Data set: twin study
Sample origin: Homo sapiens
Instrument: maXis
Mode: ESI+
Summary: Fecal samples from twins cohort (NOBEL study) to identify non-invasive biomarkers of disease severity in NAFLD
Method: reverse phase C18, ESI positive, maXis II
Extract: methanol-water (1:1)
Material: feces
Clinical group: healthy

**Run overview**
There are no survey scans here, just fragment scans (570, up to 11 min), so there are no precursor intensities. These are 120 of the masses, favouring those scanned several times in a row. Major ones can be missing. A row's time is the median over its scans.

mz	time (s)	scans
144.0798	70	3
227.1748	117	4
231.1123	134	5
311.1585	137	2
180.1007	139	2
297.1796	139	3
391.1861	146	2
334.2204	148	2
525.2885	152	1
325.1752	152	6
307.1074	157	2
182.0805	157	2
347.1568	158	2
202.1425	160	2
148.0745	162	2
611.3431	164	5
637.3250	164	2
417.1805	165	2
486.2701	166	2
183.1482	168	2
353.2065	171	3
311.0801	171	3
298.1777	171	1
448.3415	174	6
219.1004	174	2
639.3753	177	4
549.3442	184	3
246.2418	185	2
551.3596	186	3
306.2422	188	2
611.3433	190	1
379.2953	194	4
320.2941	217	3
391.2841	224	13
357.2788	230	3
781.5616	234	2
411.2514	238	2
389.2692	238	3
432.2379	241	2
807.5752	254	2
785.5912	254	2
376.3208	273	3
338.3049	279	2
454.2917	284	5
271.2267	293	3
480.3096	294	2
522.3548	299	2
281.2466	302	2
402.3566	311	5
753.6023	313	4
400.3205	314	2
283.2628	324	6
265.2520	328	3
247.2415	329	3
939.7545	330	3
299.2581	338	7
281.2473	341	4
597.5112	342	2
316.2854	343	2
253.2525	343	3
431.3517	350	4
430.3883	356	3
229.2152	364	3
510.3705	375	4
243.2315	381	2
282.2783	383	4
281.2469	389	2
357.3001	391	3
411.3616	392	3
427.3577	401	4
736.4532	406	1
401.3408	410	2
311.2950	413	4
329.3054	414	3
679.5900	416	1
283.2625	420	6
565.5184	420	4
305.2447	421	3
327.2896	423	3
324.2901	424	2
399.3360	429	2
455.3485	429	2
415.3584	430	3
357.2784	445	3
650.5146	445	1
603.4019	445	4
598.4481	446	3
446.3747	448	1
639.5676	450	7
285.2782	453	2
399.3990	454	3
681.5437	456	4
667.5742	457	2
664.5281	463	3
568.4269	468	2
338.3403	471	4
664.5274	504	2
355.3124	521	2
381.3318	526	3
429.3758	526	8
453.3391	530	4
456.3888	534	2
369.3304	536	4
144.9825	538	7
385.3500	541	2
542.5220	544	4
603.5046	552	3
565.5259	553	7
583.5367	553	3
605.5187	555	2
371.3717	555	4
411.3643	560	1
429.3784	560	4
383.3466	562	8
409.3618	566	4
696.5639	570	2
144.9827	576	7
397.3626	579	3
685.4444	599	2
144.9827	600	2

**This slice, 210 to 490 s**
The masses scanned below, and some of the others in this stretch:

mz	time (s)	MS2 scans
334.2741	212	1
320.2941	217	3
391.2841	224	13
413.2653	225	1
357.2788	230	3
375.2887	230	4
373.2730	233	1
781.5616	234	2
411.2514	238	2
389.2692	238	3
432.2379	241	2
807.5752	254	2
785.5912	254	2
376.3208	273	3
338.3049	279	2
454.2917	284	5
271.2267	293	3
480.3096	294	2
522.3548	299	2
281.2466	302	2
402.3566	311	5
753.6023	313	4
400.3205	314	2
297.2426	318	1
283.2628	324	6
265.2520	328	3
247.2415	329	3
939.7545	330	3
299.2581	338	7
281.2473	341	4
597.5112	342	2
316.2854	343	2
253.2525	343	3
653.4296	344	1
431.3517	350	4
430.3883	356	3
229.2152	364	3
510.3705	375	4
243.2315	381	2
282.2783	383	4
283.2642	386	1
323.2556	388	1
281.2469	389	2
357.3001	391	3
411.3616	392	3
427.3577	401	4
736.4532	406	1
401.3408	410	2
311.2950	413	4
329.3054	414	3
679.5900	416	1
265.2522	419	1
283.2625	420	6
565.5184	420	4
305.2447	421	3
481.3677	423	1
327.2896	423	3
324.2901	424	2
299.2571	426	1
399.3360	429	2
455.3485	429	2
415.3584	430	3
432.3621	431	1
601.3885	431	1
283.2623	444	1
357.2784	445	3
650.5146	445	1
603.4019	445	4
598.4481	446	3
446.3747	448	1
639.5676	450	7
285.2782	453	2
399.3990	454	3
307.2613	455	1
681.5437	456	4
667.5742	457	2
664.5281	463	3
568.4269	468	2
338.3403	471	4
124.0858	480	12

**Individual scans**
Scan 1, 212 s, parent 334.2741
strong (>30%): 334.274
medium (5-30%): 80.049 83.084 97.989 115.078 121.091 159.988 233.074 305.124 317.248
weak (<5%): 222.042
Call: C21H36NO2+; most likely C21H35NO2 as [M+H]+. No structure assigned.

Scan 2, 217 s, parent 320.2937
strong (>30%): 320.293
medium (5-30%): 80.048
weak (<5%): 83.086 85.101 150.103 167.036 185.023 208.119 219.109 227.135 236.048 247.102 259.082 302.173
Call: Ion formula probably C21H38NO+. A better scan would help confirm this.

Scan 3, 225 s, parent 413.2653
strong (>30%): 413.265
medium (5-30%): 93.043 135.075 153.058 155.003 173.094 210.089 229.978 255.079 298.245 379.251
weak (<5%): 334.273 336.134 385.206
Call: Ion formula probably C24H38NaO4+. A better scan would help confirm this.

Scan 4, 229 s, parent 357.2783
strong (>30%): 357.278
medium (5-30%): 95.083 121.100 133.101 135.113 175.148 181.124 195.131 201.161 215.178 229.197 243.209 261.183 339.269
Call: Composition C24H37O2+; not identified further.

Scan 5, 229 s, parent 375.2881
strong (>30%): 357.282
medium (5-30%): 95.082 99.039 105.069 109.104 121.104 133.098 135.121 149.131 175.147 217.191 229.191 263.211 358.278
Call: Composition C24H39O3+; not identified further. Some main peaks are unassigned, so the spectrum may be mixed.

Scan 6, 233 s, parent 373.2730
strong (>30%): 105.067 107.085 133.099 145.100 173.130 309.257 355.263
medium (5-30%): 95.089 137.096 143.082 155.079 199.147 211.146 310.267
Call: Composition C24H37O3+; not identified further. Some main peaks are unassigned, so the spectrum may be mixed.

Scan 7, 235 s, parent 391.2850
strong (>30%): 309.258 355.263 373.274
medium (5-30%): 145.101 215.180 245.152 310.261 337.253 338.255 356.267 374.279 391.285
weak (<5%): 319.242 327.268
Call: 12-Ketolithocholic acid, C24H38O4, [M+H]+, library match (level 2). SMILES CC(CCC(=O)O)C1CCC2C3CCC4CC(O)CCC4(C)C3CC(=O)C12C. Compound class: Lipids and lipid-like molecules > Steroids and steroid derivatives.
Peak formulas, by exact mass:
- 391.285 = C24H39O4+ (precursor)
- 373.274 = C24H37O3+ (H2O lost)
- 355.263 = C24H35O2+ (2 H2O lost)
- 337.253 = C24H33O+ (3 H2O lost)
- 327.268 = C23H35O+ (CH2O2 + H2O lost)
- 319.242 = C24H31+
- 309.258 = C23H33+
- 245.152 = C16H21O2+ (C8H18O2 lost)
- 145.101 = C11H13+

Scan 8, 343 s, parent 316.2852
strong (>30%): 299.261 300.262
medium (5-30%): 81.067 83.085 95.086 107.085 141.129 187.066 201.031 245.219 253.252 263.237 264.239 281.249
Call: C18H38NO3+; most likely C18H34O3 as [M+NH4]+. No structure assigned.

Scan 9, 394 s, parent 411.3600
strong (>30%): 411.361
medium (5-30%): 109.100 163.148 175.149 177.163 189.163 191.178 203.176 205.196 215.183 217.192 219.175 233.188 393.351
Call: C29H47O+; most likely C29H46O as [M+H]+. No structure assigned. Class: Prenol lipids.
Ranked candidates for C29H46O [M+H]+:
- 29% CC1(C)CCC2CCC3(C)C(=CCC4C5(C)CCC(=O)C(C)(C)C5CCC43C)C2C1
- 3% CC1CCC2(C)CCC3(C)C(=CCC4C5(C)CCC(=O)C(C)C5CCC43C)C2C1C
- 68% something else
Peak formulas, by exact mass:
- 393.351 = C29H45+ (H2O lost)
- 233.188 = C16H25O+ (C13H22 lost)
- 219.175 = C15H23O+ (C14H24 lost)
- 191.178 = C14H23+
- 189.163 = C14H21+
- 177.163 = C13H21+
- 163.148 = C12H19+
- 109.100 = C8H13+

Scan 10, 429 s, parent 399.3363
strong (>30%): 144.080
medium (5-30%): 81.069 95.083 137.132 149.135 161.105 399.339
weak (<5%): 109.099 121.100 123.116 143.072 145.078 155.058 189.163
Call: Likely N-Palmitoyltryptamine, CCCCCCCCCCCCCCCC(=O)NCCc1c[nH]c2ccccc12 or a close isomer (C26H42N2O, [M+H]+). Class: Indoles and derivatives.
Ranked candidates for C26H42N2O [M+H]+:
- 48% N-Palmitoyltryptamine, CCCCCCCCCCCCCCCC(=O)NCCc1c[nH]c2ccccc12
- 52% something else
Peak formulas, by exact mass:
- 399.339 = C26H43N2O+ (precursor)
- 144.080 = C10H10N+
- 137.132 = C10H17+
- 123.116 = C9H15+
- 81.069 = C6H9+

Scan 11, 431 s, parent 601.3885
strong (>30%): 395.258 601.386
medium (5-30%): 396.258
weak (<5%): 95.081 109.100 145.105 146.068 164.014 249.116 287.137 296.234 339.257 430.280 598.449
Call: Low-mass fragments fit 109.100 C8H13+. Formula: undetermined. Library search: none.

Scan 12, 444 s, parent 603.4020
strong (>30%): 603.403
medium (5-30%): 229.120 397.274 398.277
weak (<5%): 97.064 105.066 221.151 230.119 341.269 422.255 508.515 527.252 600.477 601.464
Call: Formula: undetermined. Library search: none.

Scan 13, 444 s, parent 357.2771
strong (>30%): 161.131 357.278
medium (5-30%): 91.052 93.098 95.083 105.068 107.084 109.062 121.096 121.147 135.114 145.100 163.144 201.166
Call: Ion formula probably C24H37O2+. Some main peaks are unassigned, so the spectrum may be mixed.

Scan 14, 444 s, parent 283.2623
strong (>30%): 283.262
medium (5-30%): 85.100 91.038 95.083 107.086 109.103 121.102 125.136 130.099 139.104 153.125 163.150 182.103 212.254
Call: C18H35O2+; most likely C18H34O2 as [M+H]+. No structure assigned.

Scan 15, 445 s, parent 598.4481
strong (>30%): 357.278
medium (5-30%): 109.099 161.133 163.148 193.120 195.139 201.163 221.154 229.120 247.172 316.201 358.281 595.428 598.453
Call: Low-mass fragments fit 163.148 C12H19+. Formula: undetermined. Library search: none.

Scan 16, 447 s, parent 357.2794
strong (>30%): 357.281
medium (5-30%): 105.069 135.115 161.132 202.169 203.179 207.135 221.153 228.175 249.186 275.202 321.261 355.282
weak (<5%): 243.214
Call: Low-mass fragments fit 161.132 C12H17+, 105.069 C8H9+. Formula: undetermined. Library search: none.

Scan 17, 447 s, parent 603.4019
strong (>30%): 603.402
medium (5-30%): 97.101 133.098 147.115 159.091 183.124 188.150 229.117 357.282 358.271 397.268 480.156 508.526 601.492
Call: Low-mass fragments fit 159.091 C10H11N2+, 97.101 C7H13+. Often a marker: 159.091 (tryptophan immonium); isomers are possible. Formula: undetermined. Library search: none.

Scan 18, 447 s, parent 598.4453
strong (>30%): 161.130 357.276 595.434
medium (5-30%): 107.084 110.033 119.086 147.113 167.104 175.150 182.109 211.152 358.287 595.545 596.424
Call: Ion formula probably C37H60NO5+.

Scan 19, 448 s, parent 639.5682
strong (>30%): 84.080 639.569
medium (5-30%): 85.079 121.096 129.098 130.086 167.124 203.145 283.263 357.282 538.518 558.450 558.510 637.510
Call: Ion formula probably C38H75N2O5+. The call may need more than this one scan.
Peak formulas, by exact mass:
- 639.569 = C38H75N2O5+ (precursor)
- 538.518 = C34H68NO3+ (C4H7NO2 lost)
- 283.263 = C18H35O2+
- 130.086 = C6H12NO2+
- 121.096 = C4H13N2O2+
- 84.080 = C5H10N+

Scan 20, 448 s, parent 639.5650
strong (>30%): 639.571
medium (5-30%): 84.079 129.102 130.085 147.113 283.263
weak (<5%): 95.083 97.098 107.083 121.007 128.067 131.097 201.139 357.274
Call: Low-mass fragments fit 129.102 C6H13N2O+. Formula: undetermined. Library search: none.

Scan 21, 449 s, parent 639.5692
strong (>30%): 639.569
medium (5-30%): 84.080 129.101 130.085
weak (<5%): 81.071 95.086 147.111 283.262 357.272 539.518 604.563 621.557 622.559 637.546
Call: Low-mass fragments fit 147.111 C6H15N2O2+, 95.086 C7H11+, 84.080 C5H10N+. Often a marker: 84.080 (lysine or pipecolate immonium); isomers are possible. Candidate ion formulas, none certain: C38H75N2O5+, score 0.26. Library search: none.

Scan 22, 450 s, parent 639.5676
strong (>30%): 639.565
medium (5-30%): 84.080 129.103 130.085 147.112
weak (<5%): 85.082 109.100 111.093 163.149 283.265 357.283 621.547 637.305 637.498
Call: Low-mass fragments fit 147.112 C6H15N2O2+, 129.103 C6H13N2O+, 109.100 C8H13+, 84.080 C5H10N+. Often a marker: 84.080 (lysine or pipecolate immonium); isomers are possible. Candidate ion formulas, none certain: C38H75N2O5+, score 0.48. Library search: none.

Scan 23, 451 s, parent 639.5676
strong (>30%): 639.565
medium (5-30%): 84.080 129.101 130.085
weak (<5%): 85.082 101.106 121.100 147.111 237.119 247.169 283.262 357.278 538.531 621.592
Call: Candidate ion formulas, none certain: C38H75N2O5+, score 0.62. Under C38H75N2O5+: fragments: 283.262 C18H35O2+, 247.169 C16H23O2+, 147.111 C6H15N2O2+, 130.085 C6H12NO2+, 129.101 C6H13N2O+, 121.100 C9H13+, 101.106 C5H13N2+, 84.080 C5H10N+. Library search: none.

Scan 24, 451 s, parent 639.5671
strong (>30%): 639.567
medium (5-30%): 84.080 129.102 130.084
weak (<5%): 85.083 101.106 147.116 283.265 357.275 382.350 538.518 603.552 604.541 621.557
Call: Neutral losses: H2O to 621.557. Low-mass fragments fit 147.116 C11H15+, 84.080 C5H10N+. Often a marker: 84.080 (lysine or pipecolate immonium); isomers are possible. Formula: undetermined. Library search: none.

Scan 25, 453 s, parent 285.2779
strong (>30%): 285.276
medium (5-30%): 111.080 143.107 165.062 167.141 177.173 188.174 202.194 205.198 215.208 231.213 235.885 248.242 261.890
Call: Ion formula probably C18H37O2+.

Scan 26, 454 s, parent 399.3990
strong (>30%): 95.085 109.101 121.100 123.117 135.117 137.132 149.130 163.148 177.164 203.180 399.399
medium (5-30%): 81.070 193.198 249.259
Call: Composition C29H51+; not identified further.

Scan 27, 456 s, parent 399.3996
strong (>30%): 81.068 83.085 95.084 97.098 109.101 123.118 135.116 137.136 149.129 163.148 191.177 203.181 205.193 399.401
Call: Low-mass fragments fit 163.148 C12H19+, 135.116 C10H15+, 109.101 C8H13+, 83.085 C6H11+. Formula: undetermined. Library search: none.

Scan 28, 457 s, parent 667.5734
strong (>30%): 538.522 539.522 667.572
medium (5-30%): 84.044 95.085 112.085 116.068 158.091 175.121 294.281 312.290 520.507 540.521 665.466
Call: Low-mass fragments fit 158.091 C6H12N3O2+, 95.085 C7H11+, 84.044 C4H6NO+. Formula: undetermined. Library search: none.

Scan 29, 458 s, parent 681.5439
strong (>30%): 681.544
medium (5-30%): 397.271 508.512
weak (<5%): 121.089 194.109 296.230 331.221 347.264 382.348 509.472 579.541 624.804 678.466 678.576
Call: Ion formula probably C44H73O5+. Another ion of the same compound would help confirm this.

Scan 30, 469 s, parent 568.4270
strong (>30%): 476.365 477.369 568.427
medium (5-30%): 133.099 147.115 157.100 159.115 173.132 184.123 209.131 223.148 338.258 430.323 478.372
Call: Low-mass fragments fit 173.132 C13H17+, 157.100 C12H13+. Formula: undetermined. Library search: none.

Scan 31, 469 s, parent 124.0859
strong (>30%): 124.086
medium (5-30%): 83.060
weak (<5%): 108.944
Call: Composition C6H10N3+; not identified further. A better scan would help confirm this.
Peak formulas, by exact mass:
- 124.086 = C6H10N3+ (precursor)
- 83.060 = C4H7N2+ (C2H3N lost)

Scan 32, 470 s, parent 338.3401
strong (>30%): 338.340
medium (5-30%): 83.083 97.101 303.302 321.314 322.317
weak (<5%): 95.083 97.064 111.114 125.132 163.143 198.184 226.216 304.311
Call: C22H44NO+; most likely C22H43NO as [M+H]+. No structure assigned.
Peak formulas, by exact mass:
- 338.340 = C22H44NO+ (precursor)
- 321.314 = C22H41O+ (NH3 lost)
- 303.302 = C22H39+ (H2O + NH3 lost)
- 226.216 = C14H28NO+ (C8H16 lost)
- 198.184 = C12H24NO+ (C10H20 lost)
- 125.132 = C9H17+
- 97.101 = C7H13+
- 97.064 = C6H9O+

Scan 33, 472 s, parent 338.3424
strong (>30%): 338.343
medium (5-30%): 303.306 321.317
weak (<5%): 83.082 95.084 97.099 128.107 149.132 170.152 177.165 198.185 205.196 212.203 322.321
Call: Composition C22H44NO+; not identified further. A better scan would help confirm this.

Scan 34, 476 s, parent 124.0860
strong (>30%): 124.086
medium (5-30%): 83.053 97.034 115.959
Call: Composition C6H10N3+; not identified further. A better scan would help confirm this.

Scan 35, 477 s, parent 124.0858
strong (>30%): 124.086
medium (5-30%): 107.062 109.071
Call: Composition C6H10N3+; not identified further. A better scan would help confirm this.

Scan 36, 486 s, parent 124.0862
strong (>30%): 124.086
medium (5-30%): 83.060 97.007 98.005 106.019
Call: Composition C6H10N3+; not identified further. A better scan would help confirm this.

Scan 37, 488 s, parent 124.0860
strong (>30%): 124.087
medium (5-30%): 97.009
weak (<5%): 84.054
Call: Composition C6H10N3+; not identified further. A better scan would help confirm this.

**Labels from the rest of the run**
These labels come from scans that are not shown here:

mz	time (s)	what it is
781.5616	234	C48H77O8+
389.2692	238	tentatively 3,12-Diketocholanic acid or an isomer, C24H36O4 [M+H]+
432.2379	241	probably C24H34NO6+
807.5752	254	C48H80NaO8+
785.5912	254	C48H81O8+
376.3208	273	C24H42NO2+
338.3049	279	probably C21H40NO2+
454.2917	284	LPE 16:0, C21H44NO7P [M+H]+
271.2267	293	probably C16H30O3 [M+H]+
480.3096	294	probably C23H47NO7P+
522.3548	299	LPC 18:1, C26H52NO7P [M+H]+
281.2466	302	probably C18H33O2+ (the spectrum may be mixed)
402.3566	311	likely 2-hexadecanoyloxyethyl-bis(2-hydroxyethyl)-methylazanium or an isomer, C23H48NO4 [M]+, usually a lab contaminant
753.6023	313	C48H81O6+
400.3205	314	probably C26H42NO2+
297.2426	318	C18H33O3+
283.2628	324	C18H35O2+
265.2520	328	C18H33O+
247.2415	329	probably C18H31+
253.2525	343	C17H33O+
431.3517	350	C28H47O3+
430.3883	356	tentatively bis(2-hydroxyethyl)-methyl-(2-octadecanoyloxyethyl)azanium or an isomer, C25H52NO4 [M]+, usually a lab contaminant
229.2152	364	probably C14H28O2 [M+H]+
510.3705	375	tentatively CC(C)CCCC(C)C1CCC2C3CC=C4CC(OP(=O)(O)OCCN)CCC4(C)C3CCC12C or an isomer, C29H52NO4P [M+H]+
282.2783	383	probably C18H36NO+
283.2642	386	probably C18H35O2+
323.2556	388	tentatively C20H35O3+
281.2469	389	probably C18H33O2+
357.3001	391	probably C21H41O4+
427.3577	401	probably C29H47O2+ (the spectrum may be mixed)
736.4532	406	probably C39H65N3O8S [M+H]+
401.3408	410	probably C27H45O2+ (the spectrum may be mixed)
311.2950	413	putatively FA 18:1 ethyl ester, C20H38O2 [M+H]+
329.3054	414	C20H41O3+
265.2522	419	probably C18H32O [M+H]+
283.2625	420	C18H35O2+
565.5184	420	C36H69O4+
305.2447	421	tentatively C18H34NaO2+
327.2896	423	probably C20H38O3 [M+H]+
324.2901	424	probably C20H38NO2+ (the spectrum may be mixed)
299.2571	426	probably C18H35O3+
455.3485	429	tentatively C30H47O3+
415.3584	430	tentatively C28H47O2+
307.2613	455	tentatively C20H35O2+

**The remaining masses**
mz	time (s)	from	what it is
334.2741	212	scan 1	probably C21H35NO2 [M+H]+
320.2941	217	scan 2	tentatively C21H38NO+
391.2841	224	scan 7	putatively 12-Ketolithocholic acid, C24H38O4 [M+H]+
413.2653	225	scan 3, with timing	probably [M+Na]+ of the molecule that gives 391.2841 (putatively 12-Ketolithocholic acid)
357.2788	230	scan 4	probably C24H37O2+
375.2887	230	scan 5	probably C24H39O3+ (the spectrum may be mixed)
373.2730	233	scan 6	probably C24H37O3+ (the spectrum may be mixed)
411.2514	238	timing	probably [M+Na]+ of the molecule that gives 389.2692 (tentatively 3,12-Diketocholanic acid or an isomer)
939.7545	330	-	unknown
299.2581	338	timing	probably [M+H]+ of the molecule that gives 316.2854 (C18H34O3)
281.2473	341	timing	probably [M+H-H2O]+ of the molecule that gives 316.2854 (C18H34O3)
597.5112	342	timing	probably [2M+H]+ of the molecule that gives 316.2854 (C18H34O3)
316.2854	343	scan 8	probably C18H34O3 [M+NH4]+
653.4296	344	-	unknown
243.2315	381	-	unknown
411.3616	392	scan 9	probably C29H46O [M+H]+
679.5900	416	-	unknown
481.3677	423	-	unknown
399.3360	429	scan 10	likely N-Palmitoyltryptamine or an isomer, C26H42N2O [M+H]+
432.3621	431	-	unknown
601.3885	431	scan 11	unknown
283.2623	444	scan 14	probably C18H34O2 [M+H]+
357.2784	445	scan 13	tentatively C24H37O2+ (the spectrum may be mixed)
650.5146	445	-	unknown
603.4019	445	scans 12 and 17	unknown
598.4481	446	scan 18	tentatively C37H60NO5+
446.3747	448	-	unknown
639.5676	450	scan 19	tentatively C38H75N2O5+
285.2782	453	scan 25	tentatively C18H37O2+
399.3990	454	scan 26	probably C29H51+
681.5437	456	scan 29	tentatively C44H73O5+
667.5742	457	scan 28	unknown
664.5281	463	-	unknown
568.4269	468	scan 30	unknown
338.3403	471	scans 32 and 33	probably C22H43NO [M+H]+
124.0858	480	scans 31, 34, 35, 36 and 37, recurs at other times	probably C6H10N3+ (perhaps background, or a peak's tail)

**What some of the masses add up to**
- At 224 s, 2 masses probably come from one molecule, putatively 12-Ketolithocholic acid (C24H38O4): 391.2841 [M+H]+ and 413.2653 [M+Na]+.
- At 238 s, 2 masses probably come from one molecule, tentatively 3,12-Diketocholanic acid or an isomer (C24H36O4): 389.2692 [M+H]+ and 411.2514 [M+Na]+.
- At 343 s, 4 masses probably come from one molecule, C18H34O3: 316.2854 [M+NH4]+, 299.2581 [M+H]+, 281.2473 [M+H-H2O]+ and 597.5112 [2M+H]+.